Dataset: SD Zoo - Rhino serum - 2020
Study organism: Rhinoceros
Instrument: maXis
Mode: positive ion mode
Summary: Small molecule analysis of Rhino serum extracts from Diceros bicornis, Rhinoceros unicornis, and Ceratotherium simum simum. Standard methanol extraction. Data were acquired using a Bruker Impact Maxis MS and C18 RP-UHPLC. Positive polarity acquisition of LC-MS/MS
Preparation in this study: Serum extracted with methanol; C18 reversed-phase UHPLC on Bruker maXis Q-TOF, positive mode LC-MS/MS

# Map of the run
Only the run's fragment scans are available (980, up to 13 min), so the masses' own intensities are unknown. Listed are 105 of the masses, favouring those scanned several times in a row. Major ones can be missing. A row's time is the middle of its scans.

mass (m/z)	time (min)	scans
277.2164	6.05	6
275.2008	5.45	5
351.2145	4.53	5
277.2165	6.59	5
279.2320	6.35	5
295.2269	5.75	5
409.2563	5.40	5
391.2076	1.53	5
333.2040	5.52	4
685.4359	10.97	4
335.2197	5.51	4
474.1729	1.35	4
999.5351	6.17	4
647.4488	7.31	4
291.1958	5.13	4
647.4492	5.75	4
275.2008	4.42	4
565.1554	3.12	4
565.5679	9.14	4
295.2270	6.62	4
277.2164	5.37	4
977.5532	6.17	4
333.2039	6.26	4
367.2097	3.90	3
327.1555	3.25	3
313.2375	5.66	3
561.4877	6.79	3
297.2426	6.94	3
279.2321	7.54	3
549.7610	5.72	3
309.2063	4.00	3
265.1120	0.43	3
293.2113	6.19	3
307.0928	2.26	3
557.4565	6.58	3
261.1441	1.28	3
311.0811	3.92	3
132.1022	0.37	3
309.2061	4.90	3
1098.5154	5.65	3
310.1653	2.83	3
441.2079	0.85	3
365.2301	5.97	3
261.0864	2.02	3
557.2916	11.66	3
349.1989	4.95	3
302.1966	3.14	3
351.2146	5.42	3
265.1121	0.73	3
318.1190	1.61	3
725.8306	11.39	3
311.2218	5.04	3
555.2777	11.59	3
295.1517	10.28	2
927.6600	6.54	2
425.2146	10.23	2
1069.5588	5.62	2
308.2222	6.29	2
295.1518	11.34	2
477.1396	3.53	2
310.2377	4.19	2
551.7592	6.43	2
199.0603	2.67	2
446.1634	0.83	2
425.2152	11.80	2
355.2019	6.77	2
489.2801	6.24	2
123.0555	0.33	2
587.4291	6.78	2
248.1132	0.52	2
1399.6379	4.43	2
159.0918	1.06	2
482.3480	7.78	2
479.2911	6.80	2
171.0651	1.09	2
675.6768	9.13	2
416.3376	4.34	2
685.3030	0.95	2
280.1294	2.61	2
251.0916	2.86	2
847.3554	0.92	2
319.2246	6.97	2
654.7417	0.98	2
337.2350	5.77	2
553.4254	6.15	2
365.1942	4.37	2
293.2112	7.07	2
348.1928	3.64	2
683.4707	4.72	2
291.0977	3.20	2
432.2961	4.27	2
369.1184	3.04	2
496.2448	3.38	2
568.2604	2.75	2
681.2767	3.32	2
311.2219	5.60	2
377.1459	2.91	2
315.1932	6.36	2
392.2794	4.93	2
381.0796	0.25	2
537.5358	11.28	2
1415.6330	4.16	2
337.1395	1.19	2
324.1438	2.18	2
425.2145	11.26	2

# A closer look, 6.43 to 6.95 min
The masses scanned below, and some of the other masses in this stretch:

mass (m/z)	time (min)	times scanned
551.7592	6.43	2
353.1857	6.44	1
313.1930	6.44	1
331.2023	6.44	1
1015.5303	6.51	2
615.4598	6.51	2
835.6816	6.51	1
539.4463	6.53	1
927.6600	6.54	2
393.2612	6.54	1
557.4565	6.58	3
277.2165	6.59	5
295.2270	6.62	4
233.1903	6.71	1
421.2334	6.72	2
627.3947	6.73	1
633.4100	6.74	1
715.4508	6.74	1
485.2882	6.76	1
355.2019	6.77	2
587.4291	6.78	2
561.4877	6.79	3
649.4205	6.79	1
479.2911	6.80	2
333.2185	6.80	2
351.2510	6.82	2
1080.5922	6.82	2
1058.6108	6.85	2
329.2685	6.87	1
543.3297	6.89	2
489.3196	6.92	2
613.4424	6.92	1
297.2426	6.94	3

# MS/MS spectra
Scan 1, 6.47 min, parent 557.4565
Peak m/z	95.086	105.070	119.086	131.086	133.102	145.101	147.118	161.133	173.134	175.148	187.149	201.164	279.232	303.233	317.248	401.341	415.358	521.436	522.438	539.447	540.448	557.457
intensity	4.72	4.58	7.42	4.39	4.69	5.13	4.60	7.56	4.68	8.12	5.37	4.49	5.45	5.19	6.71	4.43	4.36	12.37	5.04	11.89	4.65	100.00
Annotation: Tentative composition C36H61O4+. Estimated probability 0.81.
Assigned peaks:
m/z 95.086 C7H11+
m/z 105.070 C8H9+
m/z 119.086 C9H11+
m/z 131.086 C10H11+
m/z 133.102 C10H13+
m/z 145.101 C11H13+
m/z 147.118 C11H15+
m/z 161.133 C12H17+
m/z 173.134 C13H17+
m/z 175.148 C13H19+
m/z 187.149 C14H19+
m/z 201.164 C15H21+
m/z 279.232 C18H31O2+
m/z 303.233 C20H31O2+
m/z 317.248 C21H33O2+
m/z 401.341 C27H45O2+
m/z 415.358 C28H47O2+
m/z 521.436 C36H57O2+ (loss of 2 H2O)
m/z 539.447 C36H59O3+ (loss of H2O)
m/z 557.457 C36H61O4+ (precursor)

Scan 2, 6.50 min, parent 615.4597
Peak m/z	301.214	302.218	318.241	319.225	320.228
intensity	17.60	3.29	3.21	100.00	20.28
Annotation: The ion is C36H64NaO6+. Estimated probability 0.96. Class: Fatty Acyls.
Assigned peaks:
m/z 301.214 C18H30NaO2+
m/z 319.225 C18H32NaO3+

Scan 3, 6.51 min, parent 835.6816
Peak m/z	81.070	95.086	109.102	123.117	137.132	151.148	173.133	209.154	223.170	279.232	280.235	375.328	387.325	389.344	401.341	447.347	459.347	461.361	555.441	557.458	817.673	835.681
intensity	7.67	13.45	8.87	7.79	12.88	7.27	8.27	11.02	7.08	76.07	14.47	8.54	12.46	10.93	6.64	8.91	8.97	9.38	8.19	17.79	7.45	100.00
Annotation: Tentative composition C54H91O6+.
Assigned peaks:
m/z 81.070 C6H9+
m/z 95.086 C7H11+
m/z 109.102 C8H13+
m/z 123.117 C9H15+
m/z 137.132 C10H17+
m/z 151.148 C11H19+
m/z 173.133 C13H17+
m/z 209.154 C13H21O2+
m/z 223.170 C14H23O2+
m/z 279.232 C18H31O2+
m/z 375.328 C25H43O2+
m/z 389.344 C26H45O2+
m/z 401.341 C27H45O2+
m/z 447.347 C28H47O4+
m/z 459.347 C29H47O4+
m/z 555.441 C36H59O4+
m/z 557.458 C36H61O4+
m/z 817.673 C54H89O5+ (loss of H2O)
m/z 835.681 C54H91O6+ (precursor)

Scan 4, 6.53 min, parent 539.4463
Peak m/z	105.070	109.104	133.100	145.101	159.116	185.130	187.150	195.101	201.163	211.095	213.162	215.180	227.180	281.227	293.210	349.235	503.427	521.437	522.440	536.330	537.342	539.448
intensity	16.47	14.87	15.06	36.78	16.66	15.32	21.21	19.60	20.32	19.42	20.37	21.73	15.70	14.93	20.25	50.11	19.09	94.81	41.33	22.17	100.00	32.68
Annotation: Tentative composition C36H59O3+.

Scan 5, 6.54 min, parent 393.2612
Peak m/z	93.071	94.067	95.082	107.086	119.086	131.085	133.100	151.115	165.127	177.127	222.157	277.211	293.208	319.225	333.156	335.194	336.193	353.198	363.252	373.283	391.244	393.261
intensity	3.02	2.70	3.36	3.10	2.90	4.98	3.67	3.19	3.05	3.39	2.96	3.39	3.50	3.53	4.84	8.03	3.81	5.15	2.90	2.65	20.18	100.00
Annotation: Mass differences fit CH2O to 363.252. Fragments with one fitting formula: 119.086 C9H11+, 107.086 C8H11+.

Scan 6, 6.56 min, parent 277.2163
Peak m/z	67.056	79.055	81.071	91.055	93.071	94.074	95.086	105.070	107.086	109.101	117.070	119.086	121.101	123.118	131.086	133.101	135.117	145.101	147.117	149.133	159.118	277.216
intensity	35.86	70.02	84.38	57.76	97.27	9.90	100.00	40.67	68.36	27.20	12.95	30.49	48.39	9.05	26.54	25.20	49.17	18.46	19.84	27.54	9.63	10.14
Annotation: The ion is C18H29O2+. Estimated probability 1.00.
Assigned peaks:
m/z 79.055 C6H7+
m/z 81.071 C6H9+
m/z 91.055 C7H7+
m/z 93.071 C7H9+
m/z 95.086 C7H11+
m/z 105.070 C8H9+
m/z 107.086 C8H11+
m/z 109.101 C8H13+
m/z 117.070 C9H9+
m/z 119.086 C9H11+
m/z 121.101 C9H13+
m/z 123.118 C9H15+
m/z 131.086 C10H11+
m/z 133.101 C10H13+
m/z 135.117 C10H15+
m/z 145.101 C11H13+
m/z 147.117 C11H15+
m/z 149.133 C11H17+
m/z 159.118 C12H15+
m/z 277.216 C18H29O2+ (precursor)

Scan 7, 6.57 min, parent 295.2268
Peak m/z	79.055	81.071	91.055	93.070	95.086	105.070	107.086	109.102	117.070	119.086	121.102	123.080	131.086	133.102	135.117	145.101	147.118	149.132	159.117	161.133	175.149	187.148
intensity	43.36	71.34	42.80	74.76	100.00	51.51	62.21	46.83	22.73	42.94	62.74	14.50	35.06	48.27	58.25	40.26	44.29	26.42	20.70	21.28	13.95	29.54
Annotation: The ion is C18H31O3+. Estimated probability 1.00.
Assigned peaks:
m/z 79.055 C6H7+
m/z 81.071 C6H9+
m/z 91.055 C7H7+
m/z 93.070 C7H9+
m/z 95.086 C7H11+
m/z 105.070 C8H9+
m/z 107.086 C8H11+
m/z 109.102 C8H13+
m/z 117.070 C9H9+
m/z 119.086 C9H11+
m/z 121.102 C9H13+
m/z 123.080 C8H11O+
m/z 131.086 C10H11+
m/z 133.102 C10H13+
m/z 135.117 C10H15+
m/z 145.101 C11H13+
m/z 147.118 C11H15+
m/z 149.132 C11H17+
m/z 159.117 C12H15+
m/z 161.133 C12H17+
m/z 175.149 C13H19+

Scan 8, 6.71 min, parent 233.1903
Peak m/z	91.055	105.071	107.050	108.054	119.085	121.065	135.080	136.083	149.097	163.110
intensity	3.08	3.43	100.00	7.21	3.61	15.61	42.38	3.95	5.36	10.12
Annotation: The ion is C16H25O+. Estimated probability 1.00.
Assigned peaks:
m/z 107.050 C7H7O+
m/z 121.065 C8H9O+
m/z 135.080 C9H11O+ (loss of C7H14)
m/z 149.097 C10H13O+ (loss of C6H12)

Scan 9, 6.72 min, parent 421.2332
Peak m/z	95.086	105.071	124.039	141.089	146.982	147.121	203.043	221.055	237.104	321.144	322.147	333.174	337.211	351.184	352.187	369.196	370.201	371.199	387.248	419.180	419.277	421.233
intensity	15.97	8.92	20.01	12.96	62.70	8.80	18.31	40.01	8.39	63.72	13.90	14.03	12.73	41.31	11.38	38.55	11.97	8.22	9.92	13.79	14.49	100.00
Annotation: [M+Na]+ of C18H39O7P; best candidate, uncertain: Tri(butoxyethyl)phosphate, CCCCOCCOP(=O)(OCCOCCCC)OCCOCCCC.

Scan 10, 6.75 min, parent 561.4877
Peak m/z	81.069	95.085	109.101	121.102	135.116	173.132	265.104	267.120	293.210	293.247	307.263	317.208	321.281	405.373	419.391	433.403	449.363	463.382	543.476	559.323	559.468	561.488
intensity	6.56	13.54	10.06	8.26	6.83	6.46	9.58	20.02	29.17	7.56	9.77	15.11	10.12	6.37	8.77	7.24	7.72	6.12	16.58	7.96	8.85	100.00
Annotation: Tentative composition C36H65O4+.

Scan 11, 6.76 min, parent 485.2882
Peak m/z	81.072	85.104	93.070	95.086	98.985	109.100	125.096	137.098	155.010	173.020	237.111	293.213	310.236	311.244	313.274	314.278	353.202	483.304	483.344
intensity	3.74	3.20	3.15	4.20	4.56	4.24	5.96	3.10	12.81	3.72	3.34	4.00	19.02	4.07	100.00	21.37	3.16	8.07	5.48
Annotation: Probably LPG 16:0, C22H45O9P, as [M+H]+. Estimated probability 0.76.
Assigned peaks:
m/z 95.086 C7H11+
m/z 98.985 H4O4P+
m/z 125.096 C8H13O+
m/z 155.010 C3H8O5P+
m/z 313.274 C19H37O3+

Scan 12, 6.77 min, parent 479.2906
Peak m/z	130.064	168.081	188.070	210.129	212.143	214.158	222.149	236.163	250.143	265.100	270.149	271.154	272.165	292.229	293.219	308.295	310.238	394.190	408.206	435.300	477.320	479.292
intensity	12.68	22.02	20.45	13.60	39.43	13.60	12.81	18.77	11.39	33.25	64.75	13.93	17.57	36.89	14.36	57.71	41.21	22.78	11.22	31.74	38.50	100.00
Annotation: Tentative composition C29H39N2O4+.

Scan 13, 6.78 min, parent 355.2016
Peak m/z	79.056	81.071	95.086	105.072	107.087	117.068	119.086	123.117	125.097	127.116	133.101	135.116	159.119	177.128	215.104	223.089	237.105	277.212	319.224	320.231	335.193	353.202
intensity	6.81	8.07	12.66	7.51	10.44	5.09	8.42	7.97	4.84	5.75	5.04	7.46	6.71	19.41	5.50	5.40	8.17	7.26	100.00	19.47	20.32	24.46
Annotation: Tentative composition C21H27N2O3+. The call may need more than this one scan. Much of the strong signal is not assigned to this ion.

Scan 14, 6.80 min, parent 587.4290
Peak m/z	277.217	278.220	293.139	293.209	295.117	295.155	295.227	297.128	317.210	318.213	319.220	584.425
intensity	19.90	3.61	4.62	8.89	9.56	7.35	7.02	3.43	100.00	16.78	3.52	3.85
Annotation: Tentative composition C34H60NaO6+.
Assigned peaks:
m/z 277.217 C18H29O2+
m/z 293.139 C16H21O5+
m/z 293.209 C16H30NaO3+
m/z 295.117 C13H20NaO6+
m/z 295.155 C16H23O5+
m/z 295.227 C18H31O3+
m/z 317.210 C18H30NaO3+

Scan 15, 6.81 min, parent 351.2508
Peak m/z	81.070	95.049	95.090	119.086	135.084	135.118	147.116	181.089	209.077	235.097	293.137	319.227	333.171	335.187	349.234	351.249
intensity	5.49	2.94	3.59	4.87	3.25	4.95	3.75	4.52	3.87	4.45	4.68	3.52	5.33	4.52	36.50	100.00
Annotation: Fragments with one fitting formula: 119.086 C9H11+, 95.049 C6H7O+, 81.070 C6H9+.

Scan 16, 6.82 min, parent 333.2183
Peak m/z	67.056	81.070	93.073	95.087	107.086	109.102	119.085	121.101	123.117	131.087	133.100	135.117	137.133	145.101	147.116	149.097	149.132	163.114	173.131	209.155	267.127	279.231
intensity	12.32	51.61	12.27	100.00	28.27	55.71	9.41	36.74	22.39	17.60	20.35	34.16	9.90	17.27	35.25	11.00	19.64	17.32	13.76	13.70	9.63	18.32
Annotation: Fragments with one fitting formula: 149.132 C11H17+, 149.097 C10H13O+, 137.133 C10H17+, 135.117 C10H15+, 123.117 C9H15+, 107.086 C8H11+, 81.070 C6H9+.

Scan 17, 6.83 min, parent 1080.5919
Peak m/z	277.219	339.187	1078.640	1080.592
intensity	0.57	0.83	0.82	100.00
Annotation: Ion C56H83N9NaO9S+, likely [M+Na]+ of C56H83N9O9S; structure open. Estimated probability 0.84. Class: Carboxylic acids and derivatives. Another ion of the same compound would help confirm this.

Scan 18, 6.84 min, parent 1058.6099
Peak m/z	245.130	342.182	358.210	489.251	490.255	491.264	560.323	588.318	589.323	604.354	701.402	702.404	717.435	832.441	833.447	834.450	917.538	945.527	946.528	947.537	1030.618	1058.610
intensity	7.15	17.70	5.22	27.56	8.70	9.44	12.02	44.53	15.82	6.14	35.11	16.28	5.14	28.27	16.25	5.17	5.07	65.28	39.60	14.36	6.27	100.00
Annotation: Appears at about the same time as scan 17, and together they fit one molecule, C56H83N9O9S, as [M+Na]+ there and [M+H]+ here. So this ion is probably C56H84N9O9S+.
Assigned peaks:
m/z 832.441 C39H62N9O9S+
m/z 945.527 C50H73N8O8S+
m/z 947.537 C54H73N7O6S+•
m/z 1030.618 C55H84N9O8S+ (loss of CO)
m/z 1058.610 C56H84N9O9S+ (precursor)
Possible structures for C56H83N9O9S [M+H]+ (probability):
Cyclolinopeptide B, CCC(C)C1NC(=O)C(C(C)C)NC(=O)C(Cc2ccccc2)NC(=O)C(Cc2ccccc2)NC(=O)C2CCCN2C(=O)C2CCCN2C(=O)C(C(C)CC)NC(=O)C(CC(C)C)NC(=O)C(CCSC)NC1=O, p=47%
CCC(C)C1NC(=O)C(CCSC)NC(=O)C(C(C)CC)NC(=O)C(C(C)C)NC(=O)C(Cc2ccccc2)NC(=O)C(Cc2ccccc2)NC(=O)C2CCCN2C(=O)C2CCCN2C(=O)C(C(C)CC)NC1=O, p=13%
other, p=40%

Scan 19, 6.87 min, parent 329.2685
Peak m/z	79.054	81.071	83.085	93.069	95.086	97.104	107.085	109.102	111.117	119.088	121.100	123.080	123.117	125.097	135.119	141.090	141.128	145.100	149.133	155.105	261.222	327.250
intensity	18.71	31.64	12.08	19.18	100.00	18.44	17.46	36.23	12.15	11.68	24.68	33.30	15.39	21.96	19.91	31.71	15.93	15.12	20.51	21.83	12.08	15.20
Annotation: The ion is C19H37O4+. Estimated probability 0.99.
Assigned peaks:
m/z 79.054 C6H7+
m/z 81.071 C6H9+
m/z 83.085 C6H11+
m/z 95.086 C7H11+
m/z 107.085 C8H11+
m/z 109.102 C8H13+
m/z 111.117 C8H15+
m/z 123.080 C8H11O+
m/z 123.117 C9H15+
m/z 125.097 C8H13O+
m/z 141.128 C9H17O+
m/z 149.133 C11H17+
m/z 261.222 C18H29O+

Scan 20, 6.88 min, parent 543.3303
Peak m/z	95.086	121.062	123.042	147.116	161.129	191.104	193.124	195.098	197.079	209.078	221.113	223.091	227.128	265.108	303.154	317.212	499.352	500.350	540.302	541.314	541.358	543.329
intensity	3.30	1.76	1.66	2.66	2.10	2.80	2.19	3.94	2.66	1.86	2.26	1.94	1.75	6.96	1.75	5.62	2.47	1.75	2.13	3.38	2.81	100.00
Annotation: Fragments with one fitting formula: 161.129 C7H17N2O2+, 95.086 C7H11+.

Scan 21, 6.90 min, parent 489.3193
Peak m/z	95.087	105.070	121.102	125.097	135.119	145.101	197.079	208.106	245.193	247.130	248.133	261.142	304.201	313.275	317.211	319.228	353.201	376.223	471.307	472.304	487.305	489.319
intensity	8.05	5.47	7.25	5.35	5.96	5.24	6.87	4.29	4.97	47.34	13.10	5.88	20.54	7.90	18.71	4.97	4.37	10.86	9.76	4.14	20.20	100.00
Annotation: Tentative composition C27H46NaO6+.

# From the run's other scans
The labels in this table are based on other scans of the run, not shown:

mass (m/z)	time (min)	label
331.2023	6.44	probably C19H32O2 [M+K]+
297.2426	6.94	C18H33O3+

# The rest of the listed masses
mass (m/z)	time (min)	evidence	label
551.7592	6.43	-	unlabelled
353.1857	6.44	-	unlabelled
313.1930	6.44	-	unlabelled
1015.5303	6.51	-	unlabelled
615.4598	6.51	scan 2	C36H64NaO6+
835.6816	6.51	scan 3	tentatively C54H91O6+
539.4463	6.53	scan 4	tentatively C36H59O3+
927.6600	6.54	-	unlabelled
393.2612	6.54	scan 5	unlabelled
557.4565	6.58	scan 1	tentatively C36H61O4+
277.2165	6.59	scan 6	C18H29O2+
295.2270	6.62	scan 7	C18H31O3+
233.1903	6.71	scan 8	C16H25O+
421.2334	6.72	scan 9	tentatively Tri(butoxyethyl)phosphate, C18H39O7P [M+Na]+, usually a lab contaminant
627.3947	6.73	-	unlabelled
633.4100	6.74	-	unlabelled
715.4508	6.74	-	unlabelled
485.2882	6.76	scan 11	likely LPG 16:0, C22H45O9P [M+H]+
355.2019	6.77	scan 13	tentatively C21H27N2O3+ (the spectrum may be mixed)
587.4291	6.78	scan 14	tentatively C34H60NaO6+
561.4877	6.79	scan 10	tentatively C36H65O4+
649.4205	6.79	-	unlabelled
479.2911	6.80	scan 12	tentatively C29H39N2O4+
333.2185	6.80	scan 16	unlabelled
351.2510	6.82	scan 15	unlabelled
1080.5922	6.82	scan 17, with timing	probably [M+Na]+ of the molecule that gives 1058.6108 (C56H83N9O9S)
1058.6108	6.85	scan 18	probably C56H83N9O9S [M+H]+
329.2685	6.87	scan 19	C19H37O4+
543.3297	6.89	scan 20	unlabelled
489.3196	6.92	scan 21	tentatively C27H46NaO6+
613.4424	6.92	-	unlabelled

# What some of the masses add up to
- At 6.85 min, 2 masses probably come from one molecule, C56H83N9O9S: 1058.6108 [M+H]+ and 1080.5922 [M+Na]+.